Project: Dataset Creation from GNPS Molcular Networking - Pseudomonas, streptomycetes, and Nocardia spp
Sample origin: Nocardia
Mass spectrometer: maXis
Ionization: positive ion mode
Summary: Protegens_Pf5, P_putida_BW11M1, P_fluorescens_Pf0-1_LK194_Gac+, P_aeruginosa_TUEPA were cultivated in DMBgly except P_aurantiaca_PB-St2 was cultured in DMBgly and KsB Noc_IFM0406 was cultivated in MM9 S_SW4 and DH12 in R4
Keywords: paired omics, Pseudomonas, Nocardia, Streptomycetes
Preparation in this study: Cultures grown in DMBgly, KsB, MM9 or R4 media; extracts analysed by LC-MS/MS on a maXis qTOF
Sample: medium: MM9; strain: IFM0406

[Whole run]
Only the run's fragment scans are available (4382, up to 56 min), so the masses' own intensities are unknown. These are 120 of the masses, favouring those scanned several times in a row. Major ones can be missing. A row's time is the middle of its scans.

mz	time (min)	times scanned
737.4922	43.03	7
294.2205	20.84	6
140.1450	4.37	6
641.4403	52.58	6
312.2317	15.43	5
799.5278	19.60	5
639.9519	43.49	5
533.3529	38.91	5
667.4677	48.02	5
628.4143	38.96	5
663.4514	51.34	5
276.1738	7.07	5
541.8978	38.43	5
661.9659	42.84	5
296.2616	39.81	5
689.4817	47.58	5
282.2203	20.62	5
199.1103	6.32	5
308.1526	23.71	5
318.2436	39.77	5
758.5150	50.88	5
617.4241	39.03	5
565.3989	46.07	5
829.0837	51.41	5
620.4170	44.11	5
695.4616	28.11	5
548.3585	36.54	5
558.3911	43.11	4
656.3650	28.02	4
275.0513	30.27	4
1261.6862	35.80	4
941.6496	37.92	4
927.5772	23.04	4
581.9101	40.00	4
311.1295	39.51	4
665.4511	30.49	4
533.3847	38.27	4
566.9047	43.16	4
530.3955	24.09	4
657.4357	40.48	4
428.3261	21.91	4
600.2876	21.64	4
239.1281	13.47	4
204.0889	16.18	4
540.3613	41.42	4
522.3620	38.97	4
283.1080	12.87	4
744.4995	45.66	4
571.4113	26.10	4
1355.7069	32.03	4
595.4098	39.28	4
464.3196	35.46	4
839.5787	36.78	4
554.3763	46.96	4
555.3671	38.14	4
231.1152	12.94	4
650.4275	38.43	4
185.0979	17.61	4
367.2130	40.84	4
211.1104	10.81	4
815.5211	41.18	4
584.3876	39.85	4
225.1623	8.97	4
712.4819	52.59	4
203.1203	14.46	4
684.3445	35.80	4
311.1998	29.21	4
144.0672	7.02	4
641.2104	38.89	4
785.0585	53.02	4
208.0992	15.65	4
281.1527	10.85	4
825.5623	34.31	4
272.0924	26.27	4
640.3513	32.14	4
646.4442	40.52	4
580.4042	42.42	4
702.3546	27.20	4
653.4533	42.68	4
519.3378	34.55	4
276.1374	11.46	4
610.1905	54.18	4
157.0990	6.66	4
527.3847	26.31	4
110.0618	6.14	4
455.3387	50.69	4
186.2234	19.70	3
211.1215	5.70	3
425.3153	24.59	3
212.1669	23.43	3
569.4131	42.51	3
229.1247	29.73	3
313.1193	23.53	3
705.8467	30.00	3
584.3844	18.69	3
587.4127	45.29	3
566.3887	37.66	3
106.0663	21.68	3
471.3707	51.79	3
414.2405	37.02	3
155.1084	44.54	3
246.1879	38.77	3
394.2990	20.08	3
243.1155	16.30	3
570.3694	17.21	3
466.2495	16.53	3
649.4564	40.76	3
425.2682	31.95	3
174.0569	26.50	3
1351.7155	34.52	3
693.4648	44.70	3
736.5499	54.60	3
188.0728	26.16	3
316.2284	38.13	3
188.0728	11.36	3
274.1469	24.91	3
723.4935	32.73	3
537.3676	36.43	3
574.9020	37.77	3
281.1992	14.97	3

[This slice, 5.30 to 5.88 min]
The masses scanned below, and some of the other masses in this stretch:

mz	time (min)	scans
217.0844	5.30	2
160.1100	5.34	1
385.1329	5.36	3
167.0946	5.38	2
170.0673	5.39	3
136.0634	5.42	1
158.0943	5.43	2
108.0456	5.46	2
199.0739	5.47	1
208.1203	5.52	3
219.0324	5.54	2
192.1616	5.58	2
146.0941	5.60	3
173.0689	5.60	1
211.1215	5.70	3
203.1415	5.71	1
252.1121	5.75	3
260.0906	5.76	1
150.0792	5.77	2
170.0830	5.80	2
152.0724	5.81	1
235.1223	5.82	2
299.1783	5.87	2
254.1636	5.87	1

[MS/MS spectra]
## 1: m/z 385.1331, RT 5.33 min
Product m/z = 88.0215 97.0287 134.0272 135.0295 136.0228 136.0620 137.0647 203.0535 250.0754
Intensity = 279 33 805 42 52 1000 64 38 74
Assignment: Tentatively S-adenosylhomocysteine, Nc1ncnc2c1ncn2C1OC(CSCCC(N)C(=O)O)C(O)C1O (C14H20N6O5S, [M+H]+). (p = 0.68).
Possible structures for C14H20N6O5S [M+H]+ (probability):
- 68% S-adenosylhomocysteine, Nc1ncnc2c1ncn2C1OC(CSCCC(N)C(=O)O)C(O)C1O
- 32% none of these
Peak formulas, by exact mass:
- m/z 136.0620 C5H6N5+
- m/z 134.0272 C4H8NO2S+
- m/z 88.0215 C3H6NS+

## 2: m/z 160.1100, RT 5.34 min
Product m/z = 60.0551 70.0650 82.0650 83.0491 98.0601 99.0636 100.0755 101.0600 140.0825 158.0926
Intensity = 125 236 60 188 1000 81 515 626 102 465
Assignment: Ion C6H14N3O2+, likely [M+H]+ of C6H13N3O2; structure open. (p = 0.92).
Possible structures for C6H13N3O2 [M+H]+ (probability):
- 7% 2-(4-hydroxy-5-oxopentyl)guanidine, NC(N)=NCCCC(O)C=O
- 5% delta-guanidinovaleric acid, N=C(N)NCCCCC(=O)O
- 88% none of these
Peak formulas, by exact mass:
- m/z 101.0600 C5H9O2+
- m/z 100.0755 C5H10NO+
- m/z 98.0601 C5H8NO+
- m/z 83.0491 C5H7O+
- m/z 82.0650 C5H8N+
- m/z 70.0650 C4H8N+

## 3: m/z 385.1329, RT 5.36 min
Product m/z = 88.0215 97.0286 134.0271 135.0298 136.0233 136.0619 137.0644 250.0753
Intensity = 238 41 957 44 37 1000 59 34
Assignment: Tentatively S-adenosylhomocysteine, Nc1ncnc2c1ncn2C1OC(CSCCC(N)C(=O)O)C(O)C1O (C14H20N6O5S, [M+H]+). (p = 0.69).
Possible structures for C14H20N6O5S [M+H]+ (probability):
- 69% S-adenosylhomocysteine, Nc1ncnc2c1ncn2C1OC(CSCCC(N)C(=O)O)C(O)C1O
- 31% none of these
Peak formulas, by exact mass:
- m/z 136.0619 C5H6N5+
- m/z 134.0271 C4H8NO2S+
- m/z 97.0286 C5H5O2+
- m/z 88.0215 C3H6NS+

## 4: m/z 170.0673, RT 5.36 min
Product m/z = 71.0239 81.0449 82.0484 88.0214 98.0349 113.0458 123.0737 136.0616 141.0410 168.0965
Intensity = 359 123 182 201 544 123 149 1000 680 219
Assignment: Ion formula probably C4H12NO6+. Much of the strong signal is not assigned to this ion.

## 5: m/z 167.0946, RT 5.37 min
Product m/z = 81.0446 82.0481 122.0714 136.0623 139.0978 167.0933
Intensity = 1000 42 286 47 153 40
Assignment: Tentatively 4-amino-5-formamidomethyl-2-methylpyrimidine, Cc1ncc(CNC=O)c(N)n1 (C7H10N4O, [M+H]+). (p = 0.65). Likely class: Diazines.
Possible structures for C7H10N4O [M+H]+ (probability):
- 65% 4-amino-5-formamidomethyl-2-methylpyrimidine, Cc1ncc(CNC=O)c(N)n1
- 35% none of these
Peak formulas, by exact mass:
- m/z 167.0933 C7H11N4O+ (precursor)
- m/z 139.0978 C6H11N4+
- m/z 122.0714 C6H8N3+
- m/z 81.0446 C4H5N2+

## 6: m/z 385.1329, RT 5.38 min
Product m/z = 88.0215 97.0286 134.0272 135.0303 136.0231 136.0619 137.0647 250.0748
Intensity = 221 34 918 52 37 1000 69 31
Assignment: Tentatively S-adenosylhomocysteine, Nc1ncnc2c1ncn2C1OC(CSCCC(N)C(=O)O)C(O)C1O (C14H20N6O5S, [M+H]+). (p = 0.69). Likely class: 5'-deoxyribonucleosides.
Possible structures for C14H20N6O5S [M+H]+ (probability):
- 69% S-adenosylhomocysteine, Nc1ncnc2c1ncn2C1OC(CSCCC(N)C(=O)O)C(O)C1O
- 31% none of these
Peak formulas, by exact mass:
- m/z 136.0619 C5H6N5+
- m/z 134.0272 C4H8NO2S+
- m/z 88.0215 C3H6NS+

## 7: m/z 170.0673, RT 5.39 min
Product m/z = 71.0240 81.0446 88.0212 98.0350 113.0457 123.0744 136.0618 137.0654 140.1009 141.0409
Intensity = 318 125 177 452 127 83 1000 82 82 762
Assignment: By mass alone: 81.0446 C4H5N2+, 71.0240 C2H3N2O+. No formula scored well. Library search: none.

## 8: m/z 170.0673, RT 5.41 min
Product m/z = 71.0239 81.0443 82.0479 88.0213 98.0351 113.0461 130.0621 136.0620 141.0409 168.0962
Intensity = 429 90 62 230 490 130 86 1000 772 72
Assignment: Ion formula probably C4H12NO6+. Much of the strong signal is not assigned to this ion.

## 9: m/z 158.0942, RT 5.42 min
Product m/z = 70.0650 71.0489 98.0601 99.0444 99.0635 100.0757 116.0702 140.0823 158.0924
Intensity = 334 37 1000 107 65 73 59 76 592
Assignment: Ion C6H12N3O2+, likely [M+H]+ of C6H11N3O2; structure open. (p = 0.85).
Peak formulas, by exact mass:
- m/z 158.0924 C6H12N3O2+ (precursor)
- m/z 140.0823 C6H10N3O+
- m/z 116.0702 C5H10NO2+
- m/z 100.0757 C5H10NO+
- m/z 99.0444 C5H7O2+
- m/z 98.0601 C5H8NO+
- m/z 70.0650 C4H8N+

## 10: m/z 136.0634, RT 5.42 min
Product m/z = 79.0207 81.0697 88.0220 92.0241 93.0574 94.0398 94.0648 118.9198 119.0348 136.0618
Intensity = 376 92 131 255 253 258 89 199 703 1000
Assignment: The ion is C5H6N5+.

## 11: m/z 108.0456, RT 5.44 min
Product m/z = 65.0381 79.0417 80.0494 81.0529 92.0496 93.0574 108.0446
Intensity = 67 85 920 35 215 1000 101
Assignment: The ion is C6H6NO+.

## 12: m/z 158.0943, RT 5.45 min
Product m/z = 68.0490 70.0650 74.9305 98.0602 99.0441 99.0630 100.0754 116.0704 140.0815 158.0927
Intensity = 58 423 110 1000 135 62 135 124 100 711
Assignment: Ion C6H12N3O2+, likely [M+H]+ of C6H11N3O2; structure open. (p = 0.84).
Peak formulas, by exact mass:
- m/z 158.0927 C6H12N3O2+ (precursor)
- m/z 140.0815 C6H10N3O+
- m/z 116.0704 C5H10NO2+
- m/z 100.0754 C5H10NO+
- m/z 99.0441 C5H7O2+
- m/z 98.0602 C5H8NO+
- m/z 70.0650 C4H8N+
- m/z 68.0490 C4H6N+

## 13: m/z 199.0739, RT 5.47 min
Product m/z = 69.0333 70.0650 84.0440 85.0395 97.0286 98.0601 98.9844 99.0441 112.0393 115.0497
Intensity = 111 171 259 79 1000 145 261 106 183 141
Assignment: Ion formula probably C8H11N2O4+. (p = 0.61).
Peak formulas, by exact mass:
- m/z 115.0497 C4H7N2O2+
- m/z 112.0393 C5H6NO2+
- m/z 99.0441 C5H7O2+
- m/z 98.0601 C5H8NO+
- m/z 97.0286 C5H5O2+
- m/z 85.0395 C3H5N2O+
- m/z 84.0440 C4H6NO+
- m/z 70.0650 C4H8N+
- m/z 69.0333 C4H5O+

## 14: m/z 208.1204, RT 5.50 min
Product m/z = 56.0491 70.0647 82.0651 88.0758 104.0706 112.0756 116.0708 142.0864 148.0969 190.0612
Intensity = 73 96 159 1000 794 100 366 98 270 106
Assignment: Ion C8H18NO5+, likely [M+H]+ of C8H17NO5; structure open. (p = 0.82).
Peak formulas, by exact mass:
- m/z 148.0969 C6H14NO3+
- m/z 142.0864 C7H12NO2+
- m/z 116.0708 C5H10NO2+
- m/z 112.0756 C6H10NO+
- m/z 104.0706 C4H10NO2+
- m/z 88.0758 C4H10NO+
- m/z 82.0651 C5H8N+
- m/z 70.0647 C4H8N+
- m/z 56.0491 C3H6N+

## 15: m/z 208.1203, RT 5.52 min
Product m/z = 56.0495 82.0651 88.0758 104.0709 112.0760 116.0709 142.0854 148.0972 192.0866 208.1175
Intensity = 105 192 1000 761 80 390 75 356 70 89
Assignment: Ion C8H18NO5+, likely [M+H]+ of C8H17NO5; structure open. (p = 0.83). Likely class: Carboxylic acids and derivatives.
Peak formulas, by exact mass:
- m/z 208.1175 C8H18NO5+ (precursor)
- m/z 192.0866 C7H14NO5+
- m/z 148.0972 C6H14NO3+
- m/z 142.0854 C7H12NO2+
- m/z 116.0709 C5H10NO2+
- m/z 112.0760 C6H10NO+
- m/z 104.0709 C4H10NO2+
- m/z 88.0758 C4H10NO+
- m/z 82.0651 C5H8N+
- m/z 56.0495 C3H6N+

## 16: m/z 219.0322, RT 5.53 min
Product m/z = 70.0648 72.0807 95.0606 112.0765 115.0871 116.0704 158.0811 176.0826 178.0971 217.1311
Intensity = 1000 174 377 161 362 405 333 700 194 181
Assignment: No formula scored well. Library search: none.

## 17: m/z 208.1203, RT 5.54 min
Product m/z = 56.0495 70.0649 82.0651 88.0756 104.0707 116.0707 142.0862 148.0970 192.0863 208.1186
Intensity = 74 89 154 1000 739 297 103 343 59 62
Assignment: Ion C8H18NO5+, likely [M+H]+ of C8H17NO5; structure open. (p = 0.83).
Peak formulas, by exact mass:
- m/z 208.1186 C8H18NO5+ (precursor)
- m/z 192.0863 C7H14NO5+
- m/z 148.0970 C6H14NO3+
- m/z 142.0862 C7H12NO2+
- m/z 116.0707 C5H10NO2+
- m/z 104.0707 C4H10NO2+
- m/z 88.0756 C4H10NO+
- m/z 82.0651 C5H8N+
- m/z 70.0649 C4H8N+
- m/z 56.0495 C3H6N+

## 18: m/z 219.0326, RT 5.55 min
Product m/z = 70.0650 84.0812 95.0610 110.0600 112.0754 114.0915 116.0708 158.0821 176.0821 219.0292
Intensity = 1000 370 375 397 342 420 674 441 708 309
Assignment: No formula scored well. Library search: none.

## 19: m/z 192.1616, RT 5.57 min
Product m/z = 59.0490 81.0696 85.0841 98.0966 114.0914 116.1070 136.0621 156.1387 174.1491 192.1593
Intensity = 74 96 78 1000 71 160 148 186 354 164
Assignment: [M+H]+ of C9H21NO3, probably Triisopropanolamine, CC(O)CN(CC(C)O)CC(C)O. (p = 0.84).
Possible structures for C9H21NO3 [M+H]+ (probability):
- 84% Triisopropanolamine, CC(O)CN(CC(C)O)CC(C)O
- 16% none of these
Peak formulas, by exact mass:
- m/z 192.1593 C9H22NO3+ (precursor)
- m/z 174.1491 C9H20NO2+
- m/z 156.1387 C9H18NO+
- m/z 116.1070 C6H14NO+
- m/z 114.0914 C6H12NO+
- m/z 98.0966 C6H12N+
- m/z 81.0696 C6H9+
- m/z 59.0490 C3H7O+

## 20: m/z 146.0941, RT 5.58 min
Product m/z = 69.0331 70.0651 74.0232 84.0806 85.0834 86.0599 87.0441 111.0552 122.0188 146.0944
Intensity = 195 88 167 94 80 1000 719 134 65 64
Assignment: Ion C5H12N3O2+, likely [M+H]+ of C5H11N3O2; structure open. (p = 0.91).
Possible structures for C5H11N3O2 [M+H]+ (probability):
- 37% 4-guanidinobutanoic acid, NC(N)=NCCCC(=O)O
- 9% 4-(hydrazinylmethylideneamino)butanoic acid, NN=CNCCCC(=O)O
- 54% none of these
Peak formulas, by exact mass:
- m/z 111.0552 C5H7N2O+
- m/z 87.0441 C4H7O2+
- m/z 86.0599 C4H8NO+
- m/z 74.0232 C2H4NO2+
- m/z 70.0651 C4H8N+
- m/z 69.0331 C4H5O+

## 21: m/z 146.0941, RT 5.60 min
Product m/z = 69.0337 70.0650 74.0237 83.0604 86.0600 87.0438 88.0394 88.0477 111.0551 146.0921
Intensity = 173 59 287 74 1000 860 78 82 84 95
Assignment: Ion C5H12N3O2+, likely [M+H]+ of C5H11N3O2; structure open. (p = 0.91).
Possible structures for C5H11N3O2 [M+H]+ (probability):
- 37% 4-guanidinobutanoic acid, NC(N)=NCCCC(=O)O
- 9% 4-(hydrazinylmethylideneamino)butanoic acid, NN=CNCCCC(=O)O
- 54% none of these
Peak formulas, by exact mass:
- m/z 146.0921 C5H12N3O2+ (precursor)
- m/z 111.0551 C5H7N2O+
- m/z 88.0394 C3H6NO2+
- m/z 87.0438 C4H7O2+
- m/z 86.0600 C4H8NO+
- m/z 83.0604 C4H7N2+
- m/z 74.0237 C2H4NO2+
- m/z 70.0650 C4H8N+
- m/z 69.0337 C4H5O+

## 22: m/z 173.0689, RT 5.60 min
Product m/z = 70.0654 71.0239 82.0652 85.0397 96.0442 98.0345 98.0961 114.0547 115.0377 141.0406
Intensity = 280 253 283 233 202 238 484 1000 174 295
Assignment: Ion formula probably C5H9N4O3+.

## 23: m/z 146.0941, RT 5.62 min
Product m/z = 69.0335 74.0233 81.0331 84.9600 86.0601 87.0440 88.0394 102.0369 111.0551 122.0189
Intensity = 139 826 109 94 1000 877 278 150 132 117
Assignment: Ion formula probably C5H12N3O2+. The call may need more than this one scan. (p = 0.81).
Possible structures for C5H11N3O2 [M+H]+ (probability):
- 29% 4-guanidinobutanoic acid, NC(N)=NCCCC(=O)O
- 71% none of these
Peak formulas, by exact mass:
- m/z 111.0551 C5H7N2O+
- m/z 88.0394 C3H6NO2+
- m/z 87.0440 C4H7O2+
- m/z 86.0601 C4H8NO+
- m/z 74.0233 C2H4NO2+
- m/z 69.0335 C4H5O+

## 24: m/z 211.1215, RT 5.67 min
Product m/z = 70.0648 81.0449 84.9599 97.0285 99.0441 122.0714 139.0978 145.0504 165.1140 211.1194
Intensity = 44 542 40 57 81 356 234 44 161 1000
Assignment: Ion C9H15N4O2+, likely [M+H]+ of C9H14N4O2; structure open. (p = 0.92).
Possible structures for C9H14N4O2 [M+H]+ (probability):
- 19% Cc1ncc(CNC(=O)C(C)O)c(N)n1 (in silico)
- 81% none of these
Peak formulas, by exact mass:
- m/z 211.1194 C9H15N4O2+ (precursor)
- m/z 165.1140 C8H13N4+
- m/z 145.0504 C7H5N4+
- m/z 139.0978 C6H11N4+
- m/z 122.0714 C6H8N3+
- m/z 99.0441 C5H7O2+
- m/z 97.0285 C5H5O2+
- m/z 81.0449 C4H5N2+
- m/z 70.0648 C4H8N+

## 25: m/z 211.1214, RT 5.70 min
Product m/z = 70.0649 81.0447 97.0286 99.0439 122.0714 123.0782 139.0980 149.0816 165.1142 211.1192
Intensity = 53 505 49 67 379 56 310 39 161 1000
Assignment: Ion C9H15N4O2+, likely [M+H]+ of C9H14N4O2; structure open. (p = 0.92).
Possible structures for C9H14N4O2 [M+H]+ (probability):
- 19% Cc1ncc(CNC(=O)C(C)O)c(N)n1 (in silico)
- 81% none of these
Peak formulas, by exact mass:
- m/z 211.1192 C9H15N4O2+ (precursor)
- m/z 165.1142 C8H13N4+
- m/z 149.0816 C7H9N4+
- m/z 139.0980 C6H11N4+
- m/z 123.0782 C6H9N3+•
- m/z 122.0714 C6H8N3+
- m/z 99.0439 C5H7O2+
- m/z 97.0286 C5H5O2+
- m/z 81.0447 C4H5N2+
- m/z 70.0649 C4H8N+

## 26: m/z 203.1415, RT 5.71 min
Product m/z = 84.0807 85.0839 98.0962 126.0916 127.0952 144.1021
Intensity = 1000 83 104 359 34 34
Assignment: Ion C9H19N2O3+, likely [M+H]+ of C9H18N2O3; structure open. (p = 0.74).
Peak formulas, by exact mass:
- m/z 126.0916 C7H12NO+
- m/z 98.0962 C6H12N+
- m/z 84.0807 C5H10N+

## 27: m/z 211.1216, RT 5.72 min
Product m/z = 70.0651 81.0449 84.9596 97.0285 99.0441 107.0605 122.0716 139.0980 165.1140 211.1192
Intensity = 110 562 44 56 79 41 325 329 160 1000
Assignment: Ion C9H15N4O2+, likely [M+H]+ of C9H14N4O2; structure open. (p = 0.91). Likely class: Diazines.
Possible structures for C9H14N4O2 [M+H]+ (probability):
- 19% Cc1ncc(CNC(=O)C(C)O)c(N)n1 (in silico)
- 81% none of these
Peak formulas, by exact mass:
- m/z 211.1192 C9H15N4O2+ (precursor)
- m/z 165.1140 C8H13N4+
- m/z 139.0980 C6H11N4+
- m/z 122.0716 C6H8N3+
- m/z 107.0605 C6H7N2+
- m/z 99.0441 C5H7O2+
- m/z 97.0285 C5H5O2+
- m/z 81.0449 C4H5N2+
- m/z 70.0651 C4H8N+

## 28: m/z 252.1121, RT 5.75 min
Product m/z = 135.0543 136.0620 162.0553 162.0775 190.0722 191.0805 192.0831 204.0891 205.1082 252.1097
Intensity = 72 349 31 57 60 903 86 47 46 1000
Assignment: Ion formula probably C10H14N5O3+. (p = 0.63).
Peak formulas, by exact mass:
- m/z 252.1097 C10H14N5O3+ (precursor)
- m/z 204.0891 C9H10N5O+
- m/z 190.0722 C8H8N5O+
- m/z 162.0775 C7H8N5+
- m/z 136.0620 C5H6N5+

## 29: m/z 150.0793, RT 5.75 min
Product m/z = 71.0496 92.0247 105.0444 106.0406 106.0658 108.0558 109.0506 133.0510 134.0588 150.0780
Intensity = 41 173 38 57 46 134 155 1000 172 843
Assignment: Ion C6H8N5+, likely [M+H]+ of C6H7N5; structure open. (p = 0.96). Likely class: Imidazopyrimidines.
Possible structures for C6H7N5 [M+H]+ (probability):
- 13% 2-methyl-9H-purin-6-amine, Cc1nc(N)c2nc[nH]c2n1
- 87% none of these
Peak formulas, by exact mass:
- m/z 150.0780 C6H8N5+ (precursor)
- m/z 134.0588 C6H6N4+•
- m/z 133.0510 C6H5N4+
- m/z 109.0506 C4H5N4+
- m/z 108.0558 C5H6N3+
- m/z 106.0406 C5H4N3+
- m/z 92.0247 C4H2N3+

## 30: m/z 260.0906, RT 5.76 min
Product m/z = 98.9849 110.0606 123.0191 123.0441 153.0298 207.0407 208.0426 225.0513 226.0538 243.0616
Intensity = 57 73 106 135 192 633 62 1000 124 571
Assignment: Pyrazofurin, NC(=O)c1n[nH]c(C2OC(CO)C(O)C2O)c1O; C9H13N3O6, [M+H]+. No standard was run. (p = 1.00).
Possible structures for C9H13N3O6 [M+H]+ (probability):
- 100% Pyrazofurin, NC(=O)c1n[nH]c(C2OC(CO)C(O)C2O)c1O
- 0% none of these
Peak formulas, by exact mass:
- m/z 243.0616 C9H11N2O6+
- m/z 225.0513 C9H9N2O5+
- m/z 207.0407 C9H7N2O4+
- m/z 153.0298 C6H5N2O3+
- m/z 123.0441 C7H7O2+
- m/z 123.0191 C5H3N2O2+
- m/z 110.0606 C6H8NO+

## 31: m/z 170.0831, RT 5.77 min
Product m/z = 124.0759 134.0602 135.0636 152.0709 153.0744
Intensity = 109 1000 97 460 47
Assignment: pyridoxine, C8H11NO3, [M+H]+, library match (level 2). SMILES Cc1ncc(CO)c(CO)c1O.
Peak formulas, by exact mass:
- m/z 152.0709 C8H10NO2+
- m/z 134.0602 C8H8NO+
- m/z 124.0759 C7H10NO+

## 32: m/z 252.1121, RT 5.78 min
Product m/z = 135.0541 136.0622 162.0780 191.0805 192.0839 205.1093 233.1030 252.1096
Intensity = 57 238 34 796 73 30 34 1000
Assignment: Ion formula probably C10H14N5O3+. (p = 0.63).
Peak formulas, by exact mass:
- m/z 252.1096 C10H14N5O3+ (precursor)
- m/z 162.0780 C7H8N5+
- m/z 136.0622 C5H6N5+

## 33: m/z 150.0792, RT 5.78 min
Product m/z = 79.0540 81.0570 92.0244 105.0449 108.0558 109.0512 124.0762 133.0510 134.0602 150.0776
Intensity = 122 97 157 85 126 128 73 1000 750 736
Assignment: Ion C6H8N5+, likely [M+H]+ of C6H7N5; structure open. (p = 0.92).
Possible structures for C6H7N5 [M+H]+ (probability):
- 12% 2-methyl-9H-purin-6-amine, Cc1nc(N)c2nc[nH]c2n1
- 88% none of these
Peak formulas, by exact mass:
- m/z 150.0776 C6H8N5+ (precursor)
- m/z 133.0510 C6H5N4+
- m/z 109.0512 C4H5N4+
- m/z 108.0558 C5H6N3+
- m/z 92.0244 C4H2N3+

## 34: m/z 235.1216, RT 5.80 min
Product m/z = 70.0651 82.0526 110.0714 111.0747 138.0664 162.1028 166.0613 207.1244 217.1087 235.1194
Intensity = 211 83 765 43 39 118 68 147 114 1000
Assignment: Cyclo(his-pro), O=C1C(Cc2cnc[nH]2)N=C(O)C2CCCN12 or a close isomer (C11H14N4O2, [M+H]+). (p = 0.90). Likely class: Carboxylic acids and derivatives.
Possible structures for C11H14N4O2 [M+H]+ (probability):
- 43% Cyclo(his-pro), O=C1C(Cc2cnc[nH]2)N=C(O)C2CCCN12
- 57% none of these
Peak formulas, by exact mass:
- m/z 235.1194 C11H15N4O2+ (precursor)
- m/z 217.1087 C11H13N4O+
- m/z 207.1244 C10H15N4O+
- m/z 166.0613 C7H8N3O2+
- m/z 162.1028 C9H12N3+
- m/z 138.0664 C6H8N3O+
- m/z 110.0714 C5H8N3+
- m/z 70.0651 C4H8N+

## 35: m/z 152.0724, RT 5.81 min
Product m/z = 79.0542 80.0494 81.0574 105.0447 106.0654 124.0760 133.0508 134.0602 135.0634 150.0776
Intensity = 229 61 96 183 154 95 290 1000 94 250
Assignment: Elutes with scan 31, and the two masses fit one molecule, C8H11NO3, as [M+H]+ there and [M+H-H2O]+ here. So this ion is probably C8H10NO2+.
Peak formulas, by exact mass:
- m/z 134.0602 C8H8NO+
- m/z 124.0760 C7H10NO+
- m/z 106.0654 C7H8N+
- m/z 80.0494 C5H6N+
- m/z 79.0542 C6H7+

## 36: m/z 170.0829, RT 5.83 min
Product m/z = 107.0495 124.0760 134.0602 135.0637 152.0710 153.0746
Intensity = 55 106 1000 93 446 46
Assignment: Level 2: pyridoxine | C8H11NO3 | [M+H]+ | Cc1ncc(CO)c(CO)c1O.
Peak formulas, by exact mass:
- m/z 152.0710 C8H10NO2+
- m/z 134.0602 C8H8NO+
- m/z 124.0760 C7H10NO+

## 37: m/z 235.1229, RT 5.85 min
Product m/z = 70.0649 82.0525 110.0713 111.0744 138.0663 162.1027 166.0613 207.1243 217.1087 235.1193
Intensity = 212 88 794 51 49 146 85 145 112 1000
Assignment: [M+H]+ of C11H14N4O2, probably Cyclo(his-pro), O=C1C(Cc2cnc[nH]2)N=C(O)C2CCCN12. (p = 0.88).
Possible structures for C11H14N4O2 [M+H]+ (probability):
- 88% Cyclo(his-pro), O=C1C(Cc2cnc[nH]2)N=C(O)C2CCCN12
- 12% none of these
Peak formulas, by exact mass:
- m/z 235.1193 C11H15N4O2+ (precursor)
- m/z 217.1087 C11H13N4O+
- m/z 207.1243 C10H15N4O+
- m/z 166.0613 C7H8N3O2+
- m/z 162.1027 C9H12N3+
- m/z 138.0663 C6H8N3O+
- m/z 110.0713 C5H8N3+ histidine immonium
- m/z 70.0649 C4H8N+ pyrrolinium (proline/pyrrolidine immonium)

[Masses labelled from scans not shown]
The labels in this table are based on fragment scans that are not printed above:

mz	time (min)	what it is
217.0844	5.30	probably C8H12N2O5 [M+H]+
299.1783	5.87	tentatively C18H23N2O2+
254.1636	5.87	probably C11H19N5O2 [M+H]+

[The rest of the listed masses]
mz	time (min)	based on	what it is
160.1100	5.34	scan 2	probably C6H13N3O2 [M+H]+
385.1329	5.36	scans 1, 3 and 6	tentatively S-adenosylhomocysteine, C14H20N6O5S [M+H]+
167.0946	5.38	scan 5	tentatively 4-amino-5-formamidomethyl-2-methylpyrimidine, C7H10N4O [M+H]+
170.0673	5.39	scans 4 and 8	tentatively C4H12NO6+ (the spectrum may be mixed)
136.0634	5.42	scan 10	probably C5H6N5+
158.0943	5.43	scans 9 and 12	probably C6H11N3O2 [M+H]+
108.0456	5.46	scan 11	probably C6H6NO+
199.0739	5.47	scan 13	tentatively C8H11N2O4+
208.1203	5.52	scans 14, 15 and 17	probably C8H17NO5 [M+H]+
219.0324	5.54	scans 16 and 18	unassigned
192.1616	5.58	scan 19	likely Triisopropanolamine, C9H21NO3 [M+H]+, usually a lab contaminant
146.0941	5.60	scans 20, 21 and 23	probably C5H11N3O2 [M+H]+
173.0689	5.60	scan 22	tentatively C5H9N4O3+
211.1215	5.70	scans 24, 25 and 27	probably C9H14N4O2 [M+H]+
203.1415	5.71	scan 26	probably C9H18N2O3 [M+H]+
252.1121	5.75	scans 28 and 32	tentatively C10H14N5O3+
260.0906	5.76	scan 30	Pyrazofurin, C9H13N3O6 [M+H]+
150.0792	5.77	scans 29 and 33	probably C6H7N5 [M+H]+
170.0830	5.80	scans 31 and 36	putatively pyridoxine, C8H11NO3 [M+H]+
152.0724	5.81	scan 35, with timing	probably [M+H-H2O]+ of the molecule that gives 170.0830 (putatively pyridoxine)
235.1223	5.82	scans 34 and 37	Cyclo(his-pro) or an isomer, C11H14N4O2 [M+H]+

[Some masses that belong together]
- At 5.80 min, 2 masses probably come from one molecule, putatively pyridoxine (C8H11NO3): 170.0830 [M+H]+ and 152.0724 [M+H-H2O]+.